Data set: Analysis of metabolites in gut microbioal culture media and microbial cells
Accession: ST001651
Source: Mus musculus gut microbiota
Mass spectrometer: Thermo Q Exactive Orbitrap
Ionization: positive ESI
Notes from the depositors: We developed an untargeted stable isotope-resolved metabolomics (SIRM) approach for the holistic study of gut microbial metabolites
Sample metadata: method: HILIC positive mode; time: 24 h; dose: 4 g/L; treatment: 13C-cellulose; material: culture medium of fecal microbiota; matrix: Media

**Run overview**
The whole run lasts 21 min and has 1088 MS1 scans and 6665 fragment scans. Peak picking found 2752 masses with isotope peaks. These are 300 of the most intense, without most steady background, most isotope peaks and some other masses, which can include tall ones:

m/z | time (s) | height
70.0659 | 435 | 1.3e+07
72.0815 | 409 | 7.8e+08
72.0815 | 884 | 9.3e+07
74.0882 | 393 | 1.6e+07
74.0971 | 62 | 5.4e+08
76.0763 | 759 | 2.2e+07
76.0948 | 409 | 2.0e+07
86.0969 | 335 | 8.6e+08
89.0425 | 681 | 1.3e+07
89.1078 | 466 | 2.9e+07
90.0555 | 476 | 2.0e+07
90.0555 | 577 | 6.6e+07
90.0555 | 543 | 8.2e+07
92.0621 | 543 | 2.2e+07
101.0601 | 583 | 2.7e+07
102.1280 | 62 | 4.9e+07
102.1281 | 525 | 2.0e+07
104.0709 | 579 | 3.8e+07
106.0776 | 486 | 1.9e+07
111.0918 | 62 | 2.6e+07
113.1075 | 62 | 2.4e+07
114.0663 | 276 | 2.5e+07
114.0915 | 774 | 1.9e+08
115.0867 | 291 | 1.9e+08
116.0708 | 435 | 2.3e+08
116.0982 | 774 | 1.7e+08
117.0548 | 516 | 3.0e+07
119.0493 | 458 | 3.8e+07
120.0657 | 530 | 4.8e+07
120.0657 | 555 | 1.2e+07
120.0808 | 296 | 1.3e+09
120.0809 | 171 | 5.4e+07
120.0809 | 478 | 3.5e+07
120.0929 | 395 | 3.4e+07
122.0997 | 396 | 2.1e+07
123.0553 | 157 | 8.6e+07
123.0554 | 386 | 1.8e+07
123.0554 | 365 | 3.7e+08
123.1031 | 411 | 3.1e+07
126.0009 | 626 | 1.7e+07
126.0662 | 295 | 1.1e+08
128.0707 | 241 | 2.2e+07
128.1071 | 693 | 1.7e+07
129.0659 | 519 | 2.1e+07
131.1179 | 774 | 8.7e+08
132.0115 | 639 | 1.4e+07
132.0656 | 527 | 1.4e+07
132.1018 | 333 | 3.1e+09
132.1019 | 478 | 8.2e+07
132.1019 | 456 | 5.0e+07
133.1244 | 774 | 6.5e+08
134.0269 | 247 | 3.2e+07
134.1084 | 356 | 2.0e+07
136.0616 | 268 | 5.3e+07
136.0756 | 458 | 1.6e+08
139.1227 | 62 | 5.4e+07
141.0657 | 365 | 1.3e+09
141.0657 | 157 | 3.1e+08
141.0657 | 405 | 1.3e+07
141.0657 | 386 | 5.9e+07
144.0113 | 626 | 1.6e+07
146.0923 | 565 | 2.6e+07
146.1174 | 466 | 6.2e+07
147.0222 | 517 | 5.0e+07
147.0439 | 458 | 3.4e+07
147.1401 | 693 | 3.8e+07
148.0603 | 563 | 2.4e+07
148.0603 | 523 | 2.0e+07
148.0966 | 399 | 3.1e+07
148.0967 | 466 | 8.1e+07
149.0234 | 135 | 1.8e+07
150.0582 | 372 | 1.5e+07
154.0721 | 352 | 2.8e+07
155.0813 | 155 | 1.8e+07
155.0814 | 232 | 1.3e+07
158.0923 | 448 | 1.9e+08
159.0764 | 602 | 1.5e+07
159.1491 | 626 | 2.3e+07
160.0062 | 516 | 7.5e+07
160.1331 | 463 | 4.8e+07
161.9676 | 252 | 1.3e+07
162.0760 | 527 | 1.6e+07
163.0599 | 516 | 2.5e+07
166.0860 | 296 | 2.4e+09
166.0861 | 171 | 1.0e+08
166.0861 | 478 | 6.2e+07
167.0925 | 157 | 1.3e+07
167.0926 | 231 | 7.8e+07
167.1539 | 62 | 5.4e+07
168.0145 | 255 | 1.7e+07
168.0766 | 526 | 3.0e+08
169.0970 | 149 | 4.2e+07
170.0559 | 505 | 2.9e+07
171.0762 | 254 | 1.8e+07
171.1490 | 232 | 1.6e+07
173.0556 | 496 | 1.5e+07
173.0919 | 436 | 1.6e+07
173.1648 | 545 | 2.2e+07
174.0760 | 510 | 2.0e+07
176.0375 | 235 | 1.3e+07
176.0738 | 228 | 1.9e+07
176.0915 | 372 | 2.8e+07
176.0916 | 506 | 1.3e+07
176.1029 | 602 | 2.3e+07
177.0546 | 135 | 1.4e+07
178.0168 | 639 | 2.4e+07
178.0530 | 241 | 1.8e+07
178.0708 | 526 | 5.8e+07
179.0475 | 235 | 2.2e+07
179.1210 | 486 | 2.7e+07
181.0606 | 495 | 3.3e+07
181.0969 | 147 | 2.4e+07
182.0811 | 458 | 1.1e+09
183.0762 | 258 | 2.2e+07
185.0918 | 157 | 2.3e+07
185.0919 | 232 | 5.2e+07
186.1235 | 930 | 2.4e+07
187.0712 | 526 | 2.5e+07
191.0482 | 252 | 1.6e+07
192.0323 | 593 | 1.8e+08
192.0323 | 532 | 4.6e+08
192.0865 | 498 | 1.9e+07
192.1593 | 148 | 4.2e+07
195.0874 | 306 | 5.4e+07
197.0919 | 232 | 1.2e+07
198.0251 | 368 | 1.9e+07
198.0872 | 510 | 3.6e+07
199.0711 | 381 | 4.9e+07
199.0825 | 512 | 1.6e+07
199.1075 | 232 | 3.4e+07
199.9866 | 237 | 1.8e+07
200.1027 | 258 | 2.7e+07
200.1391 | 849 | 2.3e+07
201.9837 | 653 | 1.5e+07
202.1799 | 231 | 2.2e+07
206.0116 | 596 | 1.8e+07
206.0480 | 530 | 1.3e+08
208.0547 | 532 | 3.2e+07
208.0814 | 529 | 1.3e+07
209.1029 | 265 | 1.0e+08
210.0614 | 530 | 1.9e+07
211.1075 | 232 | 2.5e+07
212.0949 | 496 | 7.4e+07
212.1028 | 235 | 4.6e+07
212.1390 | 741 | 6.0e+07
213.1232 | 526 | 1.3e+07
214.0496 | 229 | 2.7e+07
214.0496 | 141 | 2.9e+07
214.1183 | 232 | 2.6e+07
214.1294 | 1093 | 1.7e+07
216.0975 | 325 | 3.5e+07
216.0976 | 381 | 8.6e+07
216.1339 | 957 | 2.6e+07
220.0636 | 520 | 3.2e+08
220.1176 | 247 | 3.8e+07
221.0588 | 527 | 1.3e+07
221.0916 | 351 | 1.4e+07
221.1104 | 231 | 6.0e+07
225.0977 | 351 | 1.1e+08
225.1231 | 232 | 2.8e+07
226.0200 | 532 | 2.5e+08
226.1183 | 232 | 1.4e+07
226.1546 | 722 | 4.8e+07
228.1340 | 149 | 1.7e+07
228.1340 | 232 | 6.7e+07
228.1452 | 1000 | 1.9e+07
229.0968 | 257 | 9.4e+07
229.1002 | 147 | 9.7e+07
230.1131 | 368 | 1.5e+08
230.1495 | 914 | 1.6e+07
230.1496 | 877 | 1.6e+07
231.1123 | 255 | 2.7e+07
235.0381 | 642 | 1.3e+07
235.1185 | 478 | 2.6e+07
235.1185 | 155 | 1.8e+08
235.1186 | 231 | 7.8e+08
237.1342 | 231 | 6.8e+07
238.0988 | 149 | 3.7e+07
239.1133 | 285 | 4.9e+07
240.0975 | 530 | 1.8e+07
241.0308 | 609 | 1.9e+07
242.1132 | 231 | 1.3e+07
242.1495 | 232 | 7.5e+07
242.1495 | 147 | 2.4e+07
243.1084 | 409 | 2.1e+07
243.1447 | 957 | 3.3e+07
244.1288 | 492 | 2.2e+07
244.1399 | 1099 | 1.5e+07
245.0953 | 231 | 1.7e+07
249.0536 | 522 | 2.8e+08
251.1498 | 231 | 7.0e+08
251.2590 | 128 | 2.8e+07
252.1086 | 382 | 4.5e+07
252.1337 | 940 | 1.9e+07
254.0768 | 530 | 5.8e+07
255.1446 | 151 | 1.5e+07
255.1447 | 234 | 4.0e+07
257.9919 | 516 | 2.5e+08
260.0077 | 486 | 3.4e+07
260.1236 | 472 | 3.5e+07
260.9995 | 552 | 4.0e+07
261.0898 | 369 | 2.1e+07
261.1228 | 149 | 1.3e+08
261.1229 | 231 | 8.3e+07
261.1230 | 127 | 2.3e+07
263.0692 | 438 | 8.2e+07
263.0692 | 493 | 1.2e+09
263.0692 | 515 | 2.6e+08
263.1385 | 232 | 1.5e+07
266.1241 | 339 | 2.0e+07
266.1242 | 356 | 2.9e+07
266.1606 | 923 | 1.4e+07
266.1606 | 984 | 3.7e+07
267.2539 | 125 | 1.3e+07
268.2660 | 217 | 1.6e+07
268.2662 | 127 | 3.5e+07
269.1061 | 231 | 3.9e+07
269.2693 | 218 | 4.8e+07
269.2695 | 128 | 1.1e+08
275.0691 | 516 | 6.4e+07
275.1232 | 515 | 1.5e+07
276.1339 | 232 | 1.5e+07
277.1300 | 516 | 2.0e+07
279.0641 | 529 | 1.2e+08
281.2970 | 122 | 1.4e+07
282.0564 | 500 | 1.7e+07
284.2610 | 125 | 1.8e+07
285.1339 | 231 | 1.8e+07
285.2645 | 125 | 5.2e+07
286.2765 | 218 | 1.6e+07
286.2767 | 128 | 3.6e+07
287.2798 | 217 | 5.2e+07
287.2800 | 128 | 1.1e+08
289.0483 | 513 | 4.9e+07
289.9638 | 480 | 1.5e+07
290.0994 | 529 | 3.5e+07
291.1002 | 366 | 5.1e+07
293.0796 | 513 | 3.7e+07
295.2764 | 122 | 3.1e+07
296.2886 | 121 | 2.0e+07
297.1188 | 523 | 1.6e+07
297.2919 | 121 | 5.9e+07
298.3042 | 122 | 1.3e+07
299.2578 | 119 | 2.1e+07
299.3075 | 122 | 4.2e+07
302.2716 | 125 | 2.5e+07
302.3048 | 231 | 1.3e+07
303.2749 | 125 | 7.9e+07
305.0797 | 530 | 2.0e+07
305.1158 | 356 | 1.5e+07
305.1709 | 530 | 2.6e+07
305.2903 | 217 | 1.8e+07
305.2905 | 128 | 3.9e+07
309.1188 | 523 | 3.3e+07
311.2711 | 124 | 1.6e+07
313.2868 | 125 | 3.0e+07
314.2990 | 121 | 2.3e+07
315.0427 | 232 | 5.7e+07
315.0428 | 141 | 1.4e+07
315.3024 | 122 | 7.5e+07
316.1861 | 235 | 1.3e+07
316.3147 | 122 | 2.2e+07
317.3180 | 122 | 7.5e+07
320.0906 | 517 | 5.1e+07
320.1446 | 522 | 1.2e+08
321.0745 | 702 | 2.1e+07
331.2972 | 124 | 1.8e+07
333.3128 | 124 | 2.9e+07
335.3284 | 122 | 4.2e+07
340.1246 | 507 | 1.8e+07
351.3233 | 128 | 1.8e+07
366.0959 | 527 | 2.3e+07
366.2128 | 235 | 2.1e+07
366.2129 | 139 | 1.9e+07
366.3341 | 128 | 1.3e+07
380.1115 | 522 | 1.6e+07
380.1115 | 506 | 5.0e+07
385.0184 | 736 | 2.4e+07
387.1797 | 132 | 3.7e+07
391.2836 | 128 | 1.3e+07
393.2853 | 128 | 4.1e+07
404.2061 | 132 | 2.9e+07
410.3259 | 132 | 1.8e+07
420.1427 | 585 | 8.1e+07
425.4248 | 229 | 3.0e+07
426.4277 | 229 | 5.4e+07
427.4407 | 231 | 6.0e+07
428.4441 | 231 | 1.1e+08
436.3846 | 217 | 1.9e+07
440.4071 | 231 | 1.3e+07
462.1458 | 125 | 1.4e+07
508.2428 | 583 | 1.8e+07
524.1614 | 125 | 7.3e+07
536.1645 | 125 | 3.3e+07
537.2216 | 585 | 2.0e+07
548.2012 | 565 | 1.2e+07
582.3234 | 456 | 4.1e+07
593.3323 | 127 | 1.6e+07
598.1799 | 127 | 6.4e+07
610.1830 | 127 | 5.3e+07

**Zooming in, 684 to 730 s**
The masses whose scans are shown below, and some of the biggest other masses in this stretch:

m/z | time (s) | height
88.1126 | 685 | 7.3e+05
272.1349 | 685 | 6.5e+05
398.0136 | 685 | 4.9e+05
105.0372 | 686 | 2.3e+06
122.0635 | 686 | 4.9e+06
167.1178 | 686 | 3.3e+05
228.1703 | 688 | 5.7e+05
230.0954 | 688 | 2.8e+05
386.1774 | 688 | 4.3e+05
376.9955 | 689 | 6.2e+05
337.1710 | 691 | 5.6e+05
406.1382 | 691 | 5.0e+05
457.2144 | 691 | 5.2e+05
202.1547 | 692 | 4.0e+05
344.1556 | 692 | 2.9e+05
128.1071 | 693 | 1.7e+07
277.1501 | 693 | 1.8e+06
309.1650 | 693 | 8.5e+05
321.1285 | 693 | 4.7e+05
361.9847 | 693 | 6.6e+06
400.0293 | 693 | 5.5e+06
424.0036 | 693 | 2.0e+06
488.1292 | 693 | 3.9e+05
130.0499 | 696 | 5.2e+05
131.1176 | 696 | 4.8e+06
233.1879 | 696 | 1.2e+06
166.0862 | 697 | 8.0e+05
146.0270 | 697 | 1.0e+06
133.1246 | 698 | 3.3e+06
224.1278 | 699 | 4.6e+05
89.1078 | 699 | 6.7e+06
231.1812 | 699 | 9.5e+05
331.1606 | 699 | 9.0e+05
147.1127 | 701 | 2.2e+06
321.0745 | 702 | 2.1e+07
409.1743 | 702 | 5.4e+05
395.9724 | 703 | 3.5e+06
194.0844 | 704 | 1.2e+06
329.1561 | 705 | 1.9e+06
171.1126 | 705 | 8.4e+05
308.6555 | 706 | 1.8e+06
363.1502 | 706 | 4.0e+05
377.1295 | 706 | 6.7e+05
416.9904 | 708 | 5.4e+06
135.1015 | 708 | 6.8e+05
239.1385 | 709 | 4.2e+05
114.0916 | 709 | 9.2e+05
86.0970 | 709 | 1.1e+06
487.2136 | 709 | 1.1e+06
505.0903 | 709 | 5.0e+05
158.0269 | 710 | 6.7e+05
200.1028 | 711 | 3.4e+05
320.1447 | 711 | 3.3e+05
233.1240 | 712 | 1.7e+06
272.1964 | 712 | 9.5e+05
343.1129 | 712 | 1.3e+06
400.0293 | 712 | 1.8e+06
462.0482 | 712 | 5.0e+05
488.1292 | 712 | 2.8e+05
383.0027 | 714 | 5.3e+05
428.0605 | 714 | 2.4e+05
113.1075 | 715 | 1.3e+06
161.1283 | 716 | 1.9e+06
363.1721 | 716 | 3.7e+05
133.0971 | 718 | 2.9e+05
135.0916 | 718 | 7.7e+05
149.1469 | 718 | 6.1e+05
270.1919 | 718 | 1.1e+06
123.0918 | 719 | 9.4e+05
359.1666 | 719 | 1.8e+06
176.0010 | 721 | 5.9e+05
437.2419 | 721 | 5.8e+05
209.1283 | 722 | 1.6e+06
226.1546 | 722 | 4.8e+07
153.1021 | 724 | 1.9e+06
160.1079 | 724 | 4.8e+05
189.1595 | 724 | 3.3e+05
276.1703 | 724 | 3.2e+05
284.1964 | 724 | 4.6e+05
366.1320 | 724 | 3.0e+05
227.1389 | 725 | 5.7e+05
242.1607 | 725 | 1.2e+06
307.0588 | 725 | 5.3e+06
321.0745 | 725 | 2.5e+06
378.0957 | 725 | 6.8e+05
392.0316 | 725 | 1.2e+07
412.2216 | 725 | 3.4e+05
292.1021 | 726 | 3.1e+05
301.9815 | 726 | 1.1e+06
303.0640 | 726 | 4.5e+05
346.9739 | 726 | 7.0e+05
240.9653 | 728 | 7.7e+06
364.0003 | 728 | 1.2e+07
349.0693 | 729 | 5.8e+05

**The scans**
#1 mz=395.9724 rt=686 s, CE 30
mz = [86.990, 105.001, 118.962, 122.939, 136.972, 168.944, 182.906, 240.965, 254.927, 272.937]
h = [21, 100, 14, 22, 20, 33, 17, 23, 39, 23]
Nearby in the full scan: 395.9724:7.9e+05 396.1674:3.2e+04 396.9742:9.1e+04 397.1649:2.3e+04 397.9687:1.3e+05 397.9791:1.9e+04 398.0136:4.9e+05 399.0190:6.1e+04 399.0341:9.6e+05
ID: Likely inorganic or metal-containing ion. Confidence 0.80.

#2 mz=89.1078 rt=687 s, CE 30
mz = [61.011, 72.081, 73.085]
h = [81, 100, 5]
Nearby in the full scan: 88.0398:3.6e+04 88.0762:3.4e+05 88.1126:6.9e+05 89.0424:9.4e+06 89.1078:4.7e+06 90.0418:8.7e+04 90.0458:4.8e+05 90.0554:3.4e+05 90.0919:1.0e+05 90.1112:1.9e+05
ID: Precursor loses NH3 to 72.081. By mass alone: 72.081 C4H10N+. The spectrum may be mixed.

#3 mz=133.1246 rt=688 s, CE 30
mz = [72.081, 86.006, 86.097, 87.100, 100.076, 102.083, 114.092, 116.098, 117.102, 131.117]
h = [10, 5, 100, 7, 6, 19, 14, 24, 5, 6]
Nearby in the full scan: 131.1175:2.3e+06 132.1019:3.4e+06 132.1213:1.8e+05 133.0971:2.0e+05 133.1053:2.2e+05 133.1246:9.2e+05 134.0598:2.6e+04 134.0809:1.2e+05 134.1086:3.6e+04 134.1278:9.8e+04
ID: Precursor loses NH3 to 116.098, CH5N to 102.083. Ion formula C6H15N2O+; adduct and structure open. What was isolated is the M+2 isotope of that ion. Confidence 0.95.

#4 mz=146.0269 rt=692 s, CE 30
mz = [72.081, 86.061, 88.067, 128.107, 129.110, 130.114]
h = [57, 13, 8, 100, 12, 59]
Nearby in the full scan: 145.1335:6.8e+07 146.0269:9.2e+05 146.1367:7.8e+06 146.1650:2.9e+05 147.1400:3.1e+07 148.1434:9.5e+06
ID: Tentative composition C5H8NO2S+. This spectrum alone may not be enough to confirm it. Much of the strong signal is not assigned to this ion. The spectrum may be mixed.

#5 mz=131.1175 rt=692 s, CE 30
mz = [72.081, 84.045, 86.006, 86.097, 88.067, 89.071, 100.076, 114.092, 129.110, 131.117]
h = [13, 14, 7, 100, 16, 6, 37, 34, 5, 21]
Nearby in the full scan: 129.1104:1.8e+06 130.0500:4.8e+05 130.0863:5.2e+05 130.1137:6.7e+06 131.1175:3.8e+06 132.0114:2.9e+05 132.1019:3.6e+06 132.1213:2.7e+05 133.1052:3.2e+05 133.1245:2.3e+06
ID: Peaks explained: 114.092 C6H12NO+, 100.076 C5H10NO+, 86.097 C5H12N+, 72.081 C4H10N+. Ion formula C6H15N2O+; adduct and structure open. Confidence 0.98.

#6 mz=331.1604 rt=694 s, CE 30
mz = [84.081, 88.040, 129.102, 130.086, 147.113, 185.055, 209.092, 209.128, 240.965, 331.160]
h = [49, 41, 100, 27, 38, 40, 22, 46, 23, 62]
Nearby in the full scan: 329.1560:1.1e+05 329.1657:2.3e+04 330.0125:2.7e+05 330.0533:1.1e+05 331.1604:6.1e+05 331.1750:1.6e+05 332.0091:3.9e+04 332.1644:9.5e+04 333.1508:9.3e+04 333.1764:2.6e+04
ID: Peaks explained: 209.128 C11H17N2O2+, 129.102 C6H13N2O+, 84.081 C5H10N+. Ion C13H23N4O6+, likely [M+H]+ of C13H22N4O6; structure open. Confidence 0.83.

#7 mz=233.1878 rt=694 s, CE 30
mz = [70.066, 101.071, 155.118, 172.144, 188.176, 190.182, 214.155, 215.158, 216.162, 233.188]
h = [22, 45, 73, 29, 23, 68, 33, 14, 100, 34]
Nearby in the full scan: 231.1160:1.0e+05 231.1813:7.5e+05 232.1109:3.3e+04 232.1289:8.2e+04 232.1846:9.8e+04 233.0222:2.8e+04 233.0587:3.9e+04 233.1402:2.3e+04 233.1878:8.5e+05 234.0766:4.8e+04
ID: Precursor loses NH3 to 216.162, HNCO to 190.182. Ion C10H23N4O2+, likely [M+H]+ of C10H22N4O2; structure open. What was isolated is the M+2 isotope of that ion. Confidence 0.78.

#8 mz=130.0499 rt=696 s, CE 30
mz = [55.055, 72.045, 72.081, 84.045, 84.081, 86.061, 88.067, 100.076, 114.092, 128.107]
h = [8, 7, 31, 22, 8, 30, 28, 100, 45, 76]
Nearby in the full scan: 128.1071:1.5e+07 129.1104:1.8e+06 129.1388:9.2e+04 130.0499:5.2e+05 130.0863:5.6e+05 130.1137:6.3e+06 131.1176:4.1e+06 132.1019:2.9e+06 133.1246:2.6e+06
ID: Tentative composition C5H8NO3+. May be an in-source fragment. Much of the strong signal is not assigned to this ion. The spectrum may be mixed.

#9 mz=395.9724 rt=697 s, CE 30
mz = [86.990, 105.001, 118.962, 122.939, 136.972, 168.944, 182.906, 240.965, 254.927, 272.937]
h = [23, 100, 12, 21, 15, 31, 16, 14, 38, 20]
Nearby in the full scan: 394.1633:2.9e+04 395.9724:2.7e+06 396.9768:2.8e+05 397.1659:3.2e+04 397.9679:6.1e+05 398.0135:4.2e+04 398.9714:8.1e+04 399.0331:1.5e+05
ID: Likely inorganic or metal-containing ion. Confidence 0.80.

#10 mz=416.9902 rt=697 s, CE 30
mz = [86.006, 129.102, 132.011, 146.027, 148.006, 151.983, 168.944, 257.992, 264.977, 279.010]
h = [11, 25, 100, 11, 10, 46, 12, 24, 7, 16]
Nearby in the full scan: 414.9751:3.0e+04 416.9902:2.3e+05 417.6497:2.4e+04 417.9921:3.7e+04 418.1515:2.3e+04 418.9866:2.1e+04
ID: By mass alone: 129.102 C6H13N2O+. Candidate ion formulas, none certain: C10H13N2O12S2+ 0.26.

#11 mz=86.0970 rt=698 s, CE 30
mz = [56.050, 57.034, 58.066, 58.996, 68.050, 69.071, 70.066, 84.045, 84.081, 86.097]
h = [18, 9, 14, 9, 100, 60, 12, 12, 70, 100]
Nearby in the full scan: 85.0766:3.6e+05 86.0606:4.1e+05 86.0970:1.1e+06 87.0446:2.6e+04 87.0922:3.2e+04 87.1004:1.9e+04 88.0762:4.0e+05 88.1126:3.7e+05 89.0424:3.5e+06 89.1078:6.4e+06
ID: Precursor loses NH3 to 69.071, C2H4 to 58.066. Fragments: 70.066 C4H8N+, 69.071 C5H9+, 58.066 C3H8N+, 56.050 C3H6N+. Ion C5H12N+, likely [M+H]+ of C5H11N; structure open.

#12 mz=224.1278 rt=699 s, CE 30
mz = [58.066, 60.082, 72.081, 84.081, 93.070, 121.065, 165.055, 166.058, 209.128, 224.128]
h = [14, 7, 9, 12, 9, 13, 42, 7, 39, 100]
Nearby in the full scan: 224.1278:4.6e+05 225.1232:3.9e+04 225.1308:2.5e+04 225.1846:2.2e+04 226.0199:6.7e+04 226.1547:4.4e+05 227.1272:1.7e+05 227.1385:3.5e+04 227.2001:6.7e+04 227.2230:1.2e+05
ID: Precursor loses C3H9N to 165.055. Tentative composition C12H18NO3+. Confidence 0.83.

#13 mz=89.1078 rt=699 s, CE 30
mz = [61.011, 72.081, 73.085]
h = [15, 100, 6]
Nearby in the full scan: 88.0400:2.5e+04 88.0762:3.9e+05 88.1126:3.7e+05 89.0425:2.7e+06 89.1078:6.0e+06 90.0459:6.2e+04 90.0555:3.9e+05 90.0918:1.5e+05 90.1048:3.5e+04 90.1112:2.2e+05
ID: Precursor loses NH3 to 72.081. Ion C4H13N2+, likely [M+H]+ of C4H12N2; structure open. Confidence 0.80.
Ranked candidates for C4H12N2 [M+H]+:
Putrescine, NCCCCN: 0.16
1,1-Dimethylethylenediamine, CN(C)CCN: 0.05
N-Ethylethylenediamine, CCNCCN: 0.03
other: 0.76

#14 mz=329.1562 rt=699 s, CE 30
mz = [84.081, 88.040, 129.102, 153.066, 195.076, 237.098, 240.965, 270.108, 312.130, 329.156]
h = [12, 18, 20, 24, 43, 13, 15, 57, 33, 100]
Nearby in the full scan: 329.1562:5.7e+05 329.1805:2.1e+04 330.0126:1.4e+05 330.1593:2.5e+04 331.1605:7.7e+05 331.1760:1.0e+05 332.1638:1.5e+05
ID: Precursor loses NH3 to 312.130. By mass alone: 129.102 C6H13N2O+, 88.040 C3H6NO2+, 84.081 C5H10N+. Commonly read as 84.081 (lysine or pipecolate immonium), though other structures fit.

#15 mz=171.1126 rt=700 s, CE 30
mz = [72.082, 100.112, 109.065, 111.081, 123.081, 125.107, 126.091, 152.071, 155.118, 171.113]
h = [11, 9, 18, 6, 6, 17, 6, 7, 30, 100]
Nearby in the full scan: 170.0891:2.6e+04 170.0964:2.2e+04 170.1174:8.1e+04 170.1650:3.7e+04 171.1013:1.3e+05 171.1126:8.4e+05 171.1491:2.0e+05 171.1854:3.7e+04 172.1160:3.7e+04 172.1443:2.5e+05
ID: Precursor loses CH3NO to 126.091, CH2O2 to 125.107. Assigned product ions: 125.107 C7H13N2+, 109.065 C7H9O+, 100.112 C6H14N+, 72.082 C4H10N+. Ion formula C8H15N2O2+; adduct and structure open. Confidence 0.99.

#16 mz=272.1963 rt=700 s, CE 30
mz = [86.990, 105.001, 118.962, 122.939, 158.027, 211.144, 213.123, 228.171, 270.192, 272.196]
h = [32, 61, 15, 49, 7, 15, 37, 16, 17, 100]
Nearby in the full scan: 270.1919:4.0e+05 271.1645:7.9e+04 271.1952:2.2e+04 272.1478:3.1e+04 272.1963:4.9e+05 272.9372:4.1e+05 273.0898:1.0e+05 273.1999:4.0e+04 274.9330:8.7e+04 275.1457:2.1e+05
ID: Precursor loses C3H9N to 213.123.

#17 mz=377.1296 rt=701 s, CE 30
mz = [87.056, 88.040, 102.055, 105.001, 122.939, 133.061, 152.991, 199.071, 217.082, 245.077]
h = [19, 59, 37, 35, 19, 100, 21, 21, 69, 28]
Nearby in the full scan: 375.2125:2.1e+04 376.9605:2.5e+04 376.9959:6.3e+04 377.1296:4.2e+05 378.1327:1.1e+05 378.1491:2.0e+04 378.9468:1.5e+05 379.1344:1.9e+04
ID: Assigned product ions: 245.077 C9H13N2O6+, 217.082 C8H13N2O5+, 199.071 C8H11N2O4+, 133.061 C4H9N2O3+, 102.055 C4H8NO2+, 88.040 C3H6NO2+. [M+H]+ of C13H20N4O9; a weak lead is Asp-Glu-Asn, NC(=O)CC(NC(=O)C(CCC(=O)O)NC(=O)C(N)CC(=O)O)C(=O)O or something close to it. Confidence 0.51.
Ranked candidates for C13H20N4O9 [M+H]+:
Asp-Glu-Asn, NC(=O)CC(NC(=O)C(CCC(=O)O)NC(=O)C(N)CC(=O)O)C(=O)O: 0.26
other: 0.74

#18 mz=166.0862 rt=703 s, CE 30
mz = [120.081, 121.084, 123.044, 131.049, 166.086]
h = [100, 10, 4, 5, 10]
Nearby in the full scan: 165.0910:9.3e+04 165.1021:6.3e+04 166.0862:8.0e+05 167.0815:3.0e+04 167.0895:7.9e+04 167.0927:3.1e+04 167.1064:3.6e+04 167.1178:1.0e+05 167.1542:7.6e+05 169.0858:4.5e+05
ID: Losses: CH2O2 (formic acid (or H2O + CO)) to 120.081. Diagnostic: 120.081 phenylalanine immonium. Formula C9H11NO2, ion [M+H]+. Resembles Phenylalanine (NC(Cc1ccccc1)C(=O)O) but not peak for peak; possibly an isomer.

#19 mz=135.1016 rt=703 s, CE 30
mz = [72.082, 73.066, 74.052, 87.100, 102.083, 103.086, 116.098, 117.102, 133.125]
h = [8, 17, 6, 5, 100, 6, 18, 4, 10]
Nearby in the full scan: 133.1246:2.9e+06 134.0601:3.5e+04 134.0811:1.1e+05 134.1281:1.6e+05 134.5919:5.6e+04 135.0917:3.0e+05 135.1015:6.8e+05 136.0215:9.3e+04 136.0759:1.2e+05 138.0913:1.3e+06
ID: Ion C6H15O3+, likely [M+H]+ of C6H14O3; structure open. Much of the strong signal is not assigned to this ion.

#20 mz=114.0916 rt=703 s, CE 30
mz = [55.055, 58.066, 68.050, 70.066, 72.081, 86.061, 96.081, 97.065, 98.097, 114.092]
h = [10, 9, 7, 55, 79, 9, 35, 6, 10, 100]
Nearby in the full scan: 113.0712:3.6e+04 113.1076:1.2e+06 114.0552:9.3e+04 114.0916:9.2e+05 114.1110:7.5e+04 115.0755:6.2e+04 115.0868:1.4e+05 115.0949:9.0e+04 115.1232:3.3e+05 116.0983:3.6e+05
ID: Fragment formulas: 96.081 C6H10N+, 72.081 C4H10N+, 70.066 C4H8N+. Ion formula C6H12NO+; adduct and structure open. Confidence 1.00.

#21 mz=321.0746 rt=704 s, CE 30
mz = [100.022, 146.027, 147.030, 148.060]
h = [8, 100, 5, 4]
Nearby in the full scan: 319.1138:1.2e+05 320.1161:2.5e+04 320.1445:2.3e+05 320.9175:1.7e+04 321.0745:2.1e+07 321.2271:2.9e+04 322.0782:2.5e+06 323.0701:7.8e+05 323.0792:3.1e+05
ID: Fragment formulas: 148.060 C5H10NO4+, 146.027 C5H8NO2S+, 100.022 C4H6NS+. Ion C11H17N2O7S+, likely [M+H]+ of C11H16N2O7S; structure open. Confidence 0.98. Likely class: Carboxylic acids and derivatives.
Ranked candidates for C11H16N2O7S [M+H]+:
CC1(C(=O)NC(CCC(=O)O)C(=O)O)NC(C(=O)O)CS1 (in silico): 0.11
O=C(O)CCC(NC(=O)C1CSCC(C(=O)O)N1)C(=O)O (in silico): 0.06
other: 0.83

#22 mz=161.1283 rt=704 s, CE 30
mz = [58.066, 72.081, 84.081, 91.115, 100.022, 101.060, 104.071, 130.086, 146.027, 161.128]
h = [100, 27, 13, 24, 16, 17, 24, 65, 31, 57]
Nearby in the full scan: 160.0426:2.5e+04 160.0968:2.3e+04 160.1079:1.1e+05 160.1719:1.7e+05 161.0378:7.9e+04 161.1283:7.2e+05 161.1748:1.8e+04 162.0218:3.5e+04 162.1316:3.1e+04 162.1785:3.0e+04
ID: Fragments: 130.086 C6H12NO2+, 104.071 C4H10NO2+, 72.081 C4H10N+, 58.066 C3H8N+. Ion formula C7H17N2O2+; adduct and structure open. Confidence 1.00. Likely class: Carboxylic acids and derivatives.

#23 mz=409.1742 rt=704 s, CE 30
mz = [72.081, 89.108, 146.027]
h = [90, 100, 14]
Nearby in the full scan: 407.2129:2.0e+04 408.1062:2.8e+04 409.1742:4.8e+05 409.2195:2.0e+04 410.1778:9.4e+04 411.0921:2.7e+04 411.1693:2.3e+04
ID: By mass alone: 89.108 C4H13N2+, 72.081 C4H10N+.

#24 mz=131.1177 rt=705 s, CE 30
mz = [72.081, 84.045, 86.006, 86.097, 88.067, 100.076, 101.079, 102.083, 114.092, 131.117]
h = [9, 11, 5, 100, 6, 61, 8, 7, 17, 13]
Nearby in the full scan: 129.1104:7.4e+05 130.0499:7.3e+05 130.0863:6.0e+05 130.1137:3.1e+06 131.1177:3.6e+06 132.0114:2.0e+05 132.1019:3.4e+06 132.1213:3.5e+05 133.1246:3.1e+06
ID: Assigned product ions: 114.092 C6H12NO+, 100.076 C5H10NO+, 86.097 C5H12N+, 72.081 C4H10N+. Ion formula C6H15N2O+; adduct and structure open. Confidence 0.98.

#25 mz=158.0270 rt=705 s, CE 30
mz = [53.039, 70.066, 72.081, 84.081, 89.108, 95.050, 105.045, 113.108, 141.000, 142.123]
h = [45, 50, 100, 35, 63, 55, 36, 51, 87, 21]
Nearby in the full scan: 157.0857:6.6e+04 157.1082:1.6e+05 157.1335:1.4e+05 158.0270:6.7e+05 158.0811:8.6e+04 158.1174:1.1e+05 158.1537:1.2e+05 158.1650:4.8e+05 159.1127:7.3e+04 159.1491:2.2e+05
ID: Precursor loses NH3 to 141.000. Assigned product ions: 141.000 C6H5O2S+, 95.050 C6H7O+, 70.066 C4H8N+, 53.039 C4H5+. Ion formula C6H8NO2S+; adduct and structure open. Much of the strong signal is not assigned to this ion. The spectrum may be mixed.

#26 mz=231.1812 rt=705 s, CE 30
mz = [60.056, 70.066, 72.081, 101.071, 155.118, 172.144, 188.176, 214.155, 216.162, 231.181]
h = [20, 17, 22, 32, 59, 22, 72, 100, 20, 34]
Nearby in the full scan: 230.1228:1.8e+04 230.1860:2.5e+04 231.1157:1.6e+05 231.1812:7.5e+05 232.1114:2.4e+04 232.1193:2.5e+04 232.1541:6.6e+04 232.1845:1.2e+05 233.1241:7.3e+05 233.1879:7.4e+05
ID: Fragment formulas: 214.155 C10H20N3O2+, 188.176 C9H22N3O+, 155.118 C8H15N2O+, 101.071 C4H9N2O+. Ion C10H23N4O2+, likely [M+H]+ of C10H22N4O2; structure open. Confidence 0.96. Likely class: Carboximidic acids and derivatives.

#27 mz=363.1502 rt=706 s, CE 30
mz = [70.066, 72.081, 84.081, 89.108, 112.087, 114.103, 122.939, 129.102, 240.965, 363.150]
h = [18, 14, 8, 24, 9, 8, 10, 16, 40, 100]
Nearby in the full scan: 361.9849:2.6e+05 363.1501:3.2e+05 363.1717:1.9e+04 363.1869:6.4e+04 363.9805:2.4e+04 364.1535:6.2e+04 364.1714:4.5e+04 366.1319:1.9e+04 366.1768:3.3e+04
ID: By mass alone: 129.102 C6H13N2O+, 112.087 C5H10N3+, 89.108 C4H13N2+, 72.081 C4H10N+, 70.066 C4H8N+. Commonly read as 70.066 (proline immonium), though other structures fit.

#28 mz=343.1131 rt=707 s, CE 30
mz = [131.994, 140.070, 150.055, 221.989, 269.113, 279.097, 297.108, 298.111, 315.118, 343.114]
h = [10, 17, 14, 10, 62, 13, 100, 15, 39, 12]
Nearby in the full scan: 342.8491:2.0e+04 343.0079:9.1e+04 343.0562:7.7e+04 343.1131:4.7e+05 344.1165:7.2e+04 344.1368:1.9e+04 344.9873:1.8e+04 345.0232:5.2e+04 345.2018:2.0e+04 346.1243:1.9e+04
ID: Fragment formulas: 315.118 C13H19N2O7+, 297.108 C13H17N2O6+, 269.113 C12H17N2O5+. Formula only (level 4): C14H18N2O8, [M+H]+.

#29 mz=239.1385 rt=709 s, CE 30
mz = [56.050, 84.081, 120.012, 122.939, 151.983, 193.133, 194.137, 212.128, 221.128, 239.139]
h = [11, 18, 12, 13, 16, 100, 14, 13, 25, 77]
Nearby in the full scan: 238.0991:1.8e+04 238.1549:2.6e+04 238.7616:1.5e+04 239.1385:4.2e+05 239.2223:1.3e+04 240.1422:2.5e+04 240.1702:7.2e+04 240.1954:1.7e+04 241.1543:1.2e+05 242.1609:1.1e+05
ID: Fragment formulas: 221.128 C12H17N2O2+, 193.133 C11H17N2O+. Ion formula C12H19N2O3+; adduct and structure open. Confidence 0.98.

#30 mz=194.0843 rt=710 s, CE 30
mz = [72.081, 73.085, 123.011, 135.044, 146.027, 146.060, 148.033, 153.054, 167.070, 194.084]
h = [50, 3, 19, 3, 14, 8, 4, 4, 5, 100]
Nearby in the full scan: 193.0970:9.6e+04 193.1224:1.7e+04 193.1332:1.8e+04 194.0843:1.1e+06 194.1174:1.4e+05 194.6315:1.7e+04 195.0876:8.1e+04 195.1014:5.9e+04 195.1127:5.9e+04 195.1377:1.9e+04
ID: Fragments: 123.011 C3H7O3S+, 72.081 C4H10N+. Ion formula C7H16NO3S+; adduct and structure open. Confidence 0.95.
Ranked candidates:
C=C[N+](C)(C)CCCS(=O)(=O)O as [M]+ (in silico): 0.15
3-[2-hydroxypropyl(methyl)amino]propane-1-sulfonic acid, CC(O)CN(C)CCCS(=O)(=O)O as [M+H-H2O]+: 0.08
C[N+](C)(CCO)CCCS(=O)(=O)[O-] as [M+H-H2O]+: 0.06
other: 0.71

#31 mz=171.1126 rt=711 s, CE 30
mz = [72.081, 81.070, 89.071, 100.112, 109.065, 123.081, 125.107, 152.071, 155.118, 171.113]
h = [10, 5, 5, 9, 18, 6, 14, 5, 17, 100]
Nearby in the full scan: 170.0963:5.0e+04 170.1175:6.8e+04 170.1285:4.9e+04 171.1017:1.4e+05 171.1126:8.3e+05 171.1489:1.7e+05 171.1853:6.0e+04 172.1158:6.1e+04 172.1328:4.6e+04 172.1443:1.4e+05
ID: Assigned product ions: 125.107 C7H13N2+, 109.065 C7H9O+. Ion formula C8H15N2O2+; adduct and structure open. Confidence 0.99.

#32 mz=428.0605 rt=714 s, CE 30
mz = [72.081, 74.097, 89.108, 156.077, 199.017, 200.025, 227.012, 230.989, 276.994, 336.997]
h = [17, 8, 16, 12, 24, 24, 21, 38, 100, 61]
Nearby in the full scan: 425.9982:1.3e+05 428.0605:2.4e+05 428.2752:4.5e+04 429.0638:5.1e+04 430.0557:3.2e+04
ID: Precursor loses C3H9NO2 to 336.997. By mass alone: 156.077 C6H10N3O2+, 89.108 C4H13N2+, 74.097 C4H12N+, 72.081 C4H10N+. Candidate ion formulas, none certain: C12H18N3O12S+ 0.24; C15H19N5O4PS2+ 0.14.

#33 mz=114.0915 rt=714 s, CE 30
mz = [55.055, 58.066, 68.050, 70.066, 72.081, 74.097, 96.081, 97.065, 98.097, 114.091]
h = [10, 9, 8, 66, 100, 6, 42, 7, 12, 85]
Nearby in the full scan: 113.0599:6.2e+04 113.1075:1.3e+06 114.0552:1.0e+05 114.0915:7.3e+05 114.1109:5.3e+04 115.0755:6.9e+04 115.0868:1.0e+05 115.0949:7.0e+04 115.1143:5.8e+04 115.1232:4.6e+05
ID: Assigned ions: 96.081 C6H10N+, 72.081 C4H10N+, 70.066 C4H8N+, 68.050 C4H6N+, 58.066 C3H8N+, 55.055 C4H7+. Ion formula C6H12NO+; adduct and structure open. Confidence 1.00.

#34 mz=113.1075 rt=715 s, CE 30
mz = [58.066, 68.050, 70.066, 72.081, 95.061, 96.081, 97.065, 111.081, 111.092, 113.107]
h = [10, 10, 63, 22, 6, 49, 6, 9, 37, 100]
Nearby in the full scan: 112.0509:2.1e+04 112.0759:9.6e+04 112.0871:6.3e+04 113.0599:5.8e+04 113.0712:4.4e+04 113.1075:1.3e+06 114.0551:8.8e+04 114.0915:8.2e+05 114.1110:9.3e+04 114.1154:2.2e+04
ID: Assigned ions: 96.081 C6H10N+, 72.081 C4H10N+, 70.066 C4H8N+. Ion formula C6H13N2+; adduct and structure open. Confidence 0.98.

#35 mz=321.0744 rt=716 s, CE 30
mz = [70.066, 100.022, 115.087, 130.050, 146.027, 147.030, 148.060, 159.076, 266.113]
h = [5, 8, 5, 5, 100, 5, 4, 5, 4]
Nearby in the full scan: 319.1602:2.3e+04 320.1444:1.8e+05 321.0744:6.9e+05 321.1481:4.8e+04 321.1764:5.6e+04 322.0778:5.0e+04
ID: Assigned product ions: 146.027 C5H8NO2S+, 100.022 C4H6NS+. Ion C11H17N2O7S+, likely [M+H]+ of C11H16N2O7S; structure open. Confidence 0.95. Likely class: Carboxylic acids and derivatives.
Ranked candidates for C11H16N2O7S [M+H]+:
CC1(C(=O)NC(CCC(=O)O)C(=O)O)NC(C(=O)O)CS1 (in silico): 0.11
O=C(O)CCC(NC(=O)C1CSCC(C(=O)O)N1)C(=O)O (in silico): 0.06
other: 0.83

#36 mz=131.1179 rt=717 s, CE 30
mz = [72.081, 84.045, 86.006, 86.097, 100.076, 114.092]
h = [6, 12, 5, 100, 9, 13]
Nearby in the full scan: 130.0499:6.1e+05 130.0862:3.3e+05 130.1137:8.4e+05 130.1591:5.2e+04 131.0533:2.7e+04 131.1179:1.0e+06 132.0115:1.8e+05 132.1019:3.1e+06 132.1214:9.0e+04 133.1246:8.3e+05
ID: Peaks explained: 114.092 C6H12NO+, 86.097 C5H12N+. Ion formula C6H15N2O+; adduct and structure open. Confidence 1.00. Likely class: Carboxylic acids and derivatives.

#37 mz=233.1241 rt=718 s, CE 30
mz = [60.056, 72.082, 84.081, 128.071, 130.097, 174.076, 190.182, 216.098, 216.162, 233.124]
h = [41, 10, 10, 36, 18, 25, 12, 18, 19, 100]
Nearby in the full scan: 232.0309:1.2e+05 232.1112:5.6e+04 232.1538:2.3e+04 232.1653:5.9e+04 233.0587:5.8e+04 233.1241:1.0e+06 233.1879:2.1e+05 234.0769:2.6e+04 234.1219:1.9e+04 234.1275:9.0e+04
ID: Fragment formulas: 216.098 C8H14N3O4+, 174.076 C7H12NO4+, 130.097 C5H12N3O+, 128.071 C6H10NO2+. Ion C8H17N4O4+, likely [M+H]+ of C8H16N4O4; structure open. Confidence 0.86.
Ranked candidates for C8H16N4O4 [M+H]+:
5-carbamimidamido-2-(carboxymethylamino)pentanoic acid, N=C(N)NCCCC(NCC(=O)O)C(=O)O: 0.13
other: 0.87

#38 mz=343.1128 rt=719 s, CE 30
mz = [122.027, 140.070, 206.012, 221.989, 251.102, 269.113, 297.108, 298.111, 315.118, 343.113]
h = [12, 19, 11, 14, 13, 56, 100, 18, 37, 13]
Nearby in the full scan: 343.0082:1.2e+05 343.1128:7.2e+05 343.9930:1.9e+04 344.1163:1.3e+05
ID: Assigned ions: 315.118 C13H19N2O7+, 297.108 C13H17N2O6+, 269.113 C12H17N2O5+, 251.102 C12H15N2O4+, 140.070 C7H10NO2+. C14H19N2O8+ fits the precursor's mass; [M+H]+ of C14H18N2O8. Structure not assigned.

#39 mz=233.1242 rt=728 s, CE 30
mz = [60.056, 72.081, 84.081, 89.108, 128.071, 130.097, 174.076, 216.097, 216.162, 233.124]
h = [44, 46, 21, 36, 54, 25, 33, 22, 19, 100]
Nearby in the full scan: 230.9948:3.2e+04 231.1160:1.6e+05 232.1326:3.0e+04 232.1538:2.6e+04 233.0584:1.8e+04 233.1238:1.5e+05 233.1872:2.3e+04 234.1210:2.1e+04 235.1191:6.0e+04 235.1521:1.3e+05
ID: Fragments: 216.097 C8H14N3O4+, 174.076 C7H12NO4+, 130.097 C5H12N3O+, 128.071 C6H10NO2+, 89.108 C4H13N2+, 72.081 C4H10N+. Ion C8H17N4O4+, likely [M+H]+ of C8H16N4O4; structure open. Confidence 0.84. Likely class: Carboxylic acids and derivatives.
Ranked candidates for C8H16N4O4 [M+H]+:
5-carbamimidamido-2-(carboxymethylamino)pentanoic acid, N=C(N)NCCCC(NCC(=O)O)C(=O)O: 0.13
other: 0.87

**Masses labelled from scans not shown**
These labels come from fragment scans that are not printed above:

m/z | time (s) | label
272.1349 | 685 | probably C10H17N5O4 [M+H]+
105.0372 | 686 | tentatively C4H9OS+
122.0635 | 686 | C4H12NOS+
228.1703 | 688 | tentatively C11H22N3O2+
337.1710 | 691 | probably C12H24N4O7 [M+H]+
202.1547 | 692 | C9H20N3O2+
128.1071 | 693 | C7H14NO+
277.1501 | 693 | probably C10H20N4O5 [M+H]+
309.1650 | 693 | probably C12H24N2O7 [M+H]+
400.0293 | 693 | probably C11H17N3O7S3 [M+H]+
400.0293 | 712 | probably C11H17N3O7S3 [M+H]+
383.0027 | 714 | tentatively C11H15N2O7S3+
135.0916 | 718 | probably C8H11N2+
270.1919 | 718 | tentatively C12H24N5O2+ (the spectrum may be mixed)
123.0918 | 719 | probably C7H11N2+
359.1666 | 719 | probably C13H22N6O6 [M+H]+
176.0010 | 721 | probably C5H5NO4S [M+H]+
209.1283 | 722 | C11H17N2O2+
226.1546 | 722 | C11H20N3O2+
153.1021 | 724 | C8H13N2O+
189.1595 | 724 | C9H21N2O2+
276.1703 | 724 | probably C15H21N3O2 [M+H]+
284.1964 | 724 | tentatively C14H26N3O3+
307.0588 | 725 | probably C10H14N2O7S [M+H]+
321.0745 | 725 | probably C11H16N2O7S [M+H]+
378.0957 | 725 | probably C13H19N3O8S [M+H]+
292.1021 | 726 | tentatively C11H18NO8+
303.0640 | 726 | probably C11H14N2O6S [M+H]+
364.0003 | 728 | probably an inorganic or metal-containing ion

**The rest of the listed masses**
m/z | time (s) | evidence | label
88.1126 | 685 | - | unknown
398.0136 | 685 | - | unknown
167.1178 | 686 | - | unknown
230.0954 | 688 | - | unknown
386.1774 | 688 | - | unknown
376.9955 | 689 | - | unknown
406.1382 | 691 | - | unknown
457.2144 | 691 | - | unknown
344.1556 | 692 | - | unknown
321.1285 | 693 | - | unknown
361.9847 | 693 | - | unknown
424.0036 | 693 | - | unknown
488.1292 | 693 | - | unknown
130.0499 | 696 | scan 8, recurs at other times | tentatively C5H8NO3+ (the spectrum may be mixed) (perhaps background, or a peak's tail)
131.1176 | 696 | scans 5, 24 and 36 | C6H15N2O+
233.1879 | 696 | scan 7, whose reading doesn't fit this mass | unknown
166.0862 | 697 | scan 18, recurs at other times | tentatively Phenylalanine or an isomer, C9H11NO2 [M+H]+ (perhaps background, or a peak's tail)
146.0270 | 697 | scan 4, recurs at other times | tentatively C5H8NO2S+ (the spectrum may be mixed) (perhaps background, or a peak's tail)
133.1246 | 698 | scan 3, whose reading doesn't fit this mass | unknown
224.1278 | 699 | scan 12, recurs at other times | tentatively C12H18NO3+ (perhaps background, or a peak's tail)
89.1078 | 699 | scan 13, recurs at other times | probably C4H12N2 [M+H]+ (perhaps background, or a peak's tail)
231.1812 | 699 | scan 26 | probably C10H22N4O2 [M+H]+
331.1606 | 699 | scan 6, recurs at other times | probably C13H22N4O6 [M+H]+ (perhaps background, or a peak's tail)
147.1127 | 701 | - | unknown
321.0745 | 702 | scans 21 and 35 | probably C11H16N2O7S [M+H]+
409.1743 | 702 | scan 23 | unknown
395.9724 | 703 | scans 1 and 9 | probably an inorganic or metal-containing ion
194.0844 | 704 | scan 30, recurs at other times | C7H16NO3S+ (perhaps background, or a peak's tail)
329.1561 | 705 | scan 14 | unknown
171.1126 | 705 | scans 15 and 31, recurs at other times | C8H15N2O2+ (perhaps background, or a peak's tail)
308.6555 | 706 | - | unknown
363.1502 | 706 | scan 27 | unknown
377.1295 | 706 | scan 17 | tentatively Asp-Glu-Asn or an isomer, C13H20N4O9 [M+H]+
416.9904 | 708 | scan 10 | unknown
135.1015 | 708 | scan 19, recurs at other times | probably C6H14O3 [M+H]+ (the spectrum may be mixed) (perhaps background, or a peak's tail)
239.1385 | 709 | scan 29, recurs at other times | C12H19N2O3+ (perhaps background, or a peak's tail)
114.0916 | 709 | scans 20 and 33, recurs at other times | C6H12NO+ (perhaps background, or a peak's tail)
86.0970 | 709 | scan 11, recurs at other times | probably C5H11N [M+H]+ (perhaps background, or a peak's tail)
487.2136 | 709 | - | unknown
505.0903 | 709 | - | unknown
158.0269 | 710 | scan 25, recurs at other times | probably C6H8NO2S+ (the spectrum may be mixed) (perhaps background, or a peak's tail)
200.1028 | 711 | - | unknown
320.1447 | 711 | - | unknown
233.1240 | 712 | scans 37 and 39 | probably C8H16N4O4 [M+H]+
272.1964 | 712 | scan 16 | unknown
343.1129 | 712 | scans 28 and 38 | probably C14H18N2O8 [M+H]+
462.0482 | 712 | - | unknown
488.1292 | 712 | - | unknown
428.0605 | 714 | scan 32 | unknown
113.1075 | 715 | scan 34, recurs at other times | C6H13N2+ (perhaps background, or a peak's tail)
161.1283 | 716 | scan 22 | C7H17N2O2+
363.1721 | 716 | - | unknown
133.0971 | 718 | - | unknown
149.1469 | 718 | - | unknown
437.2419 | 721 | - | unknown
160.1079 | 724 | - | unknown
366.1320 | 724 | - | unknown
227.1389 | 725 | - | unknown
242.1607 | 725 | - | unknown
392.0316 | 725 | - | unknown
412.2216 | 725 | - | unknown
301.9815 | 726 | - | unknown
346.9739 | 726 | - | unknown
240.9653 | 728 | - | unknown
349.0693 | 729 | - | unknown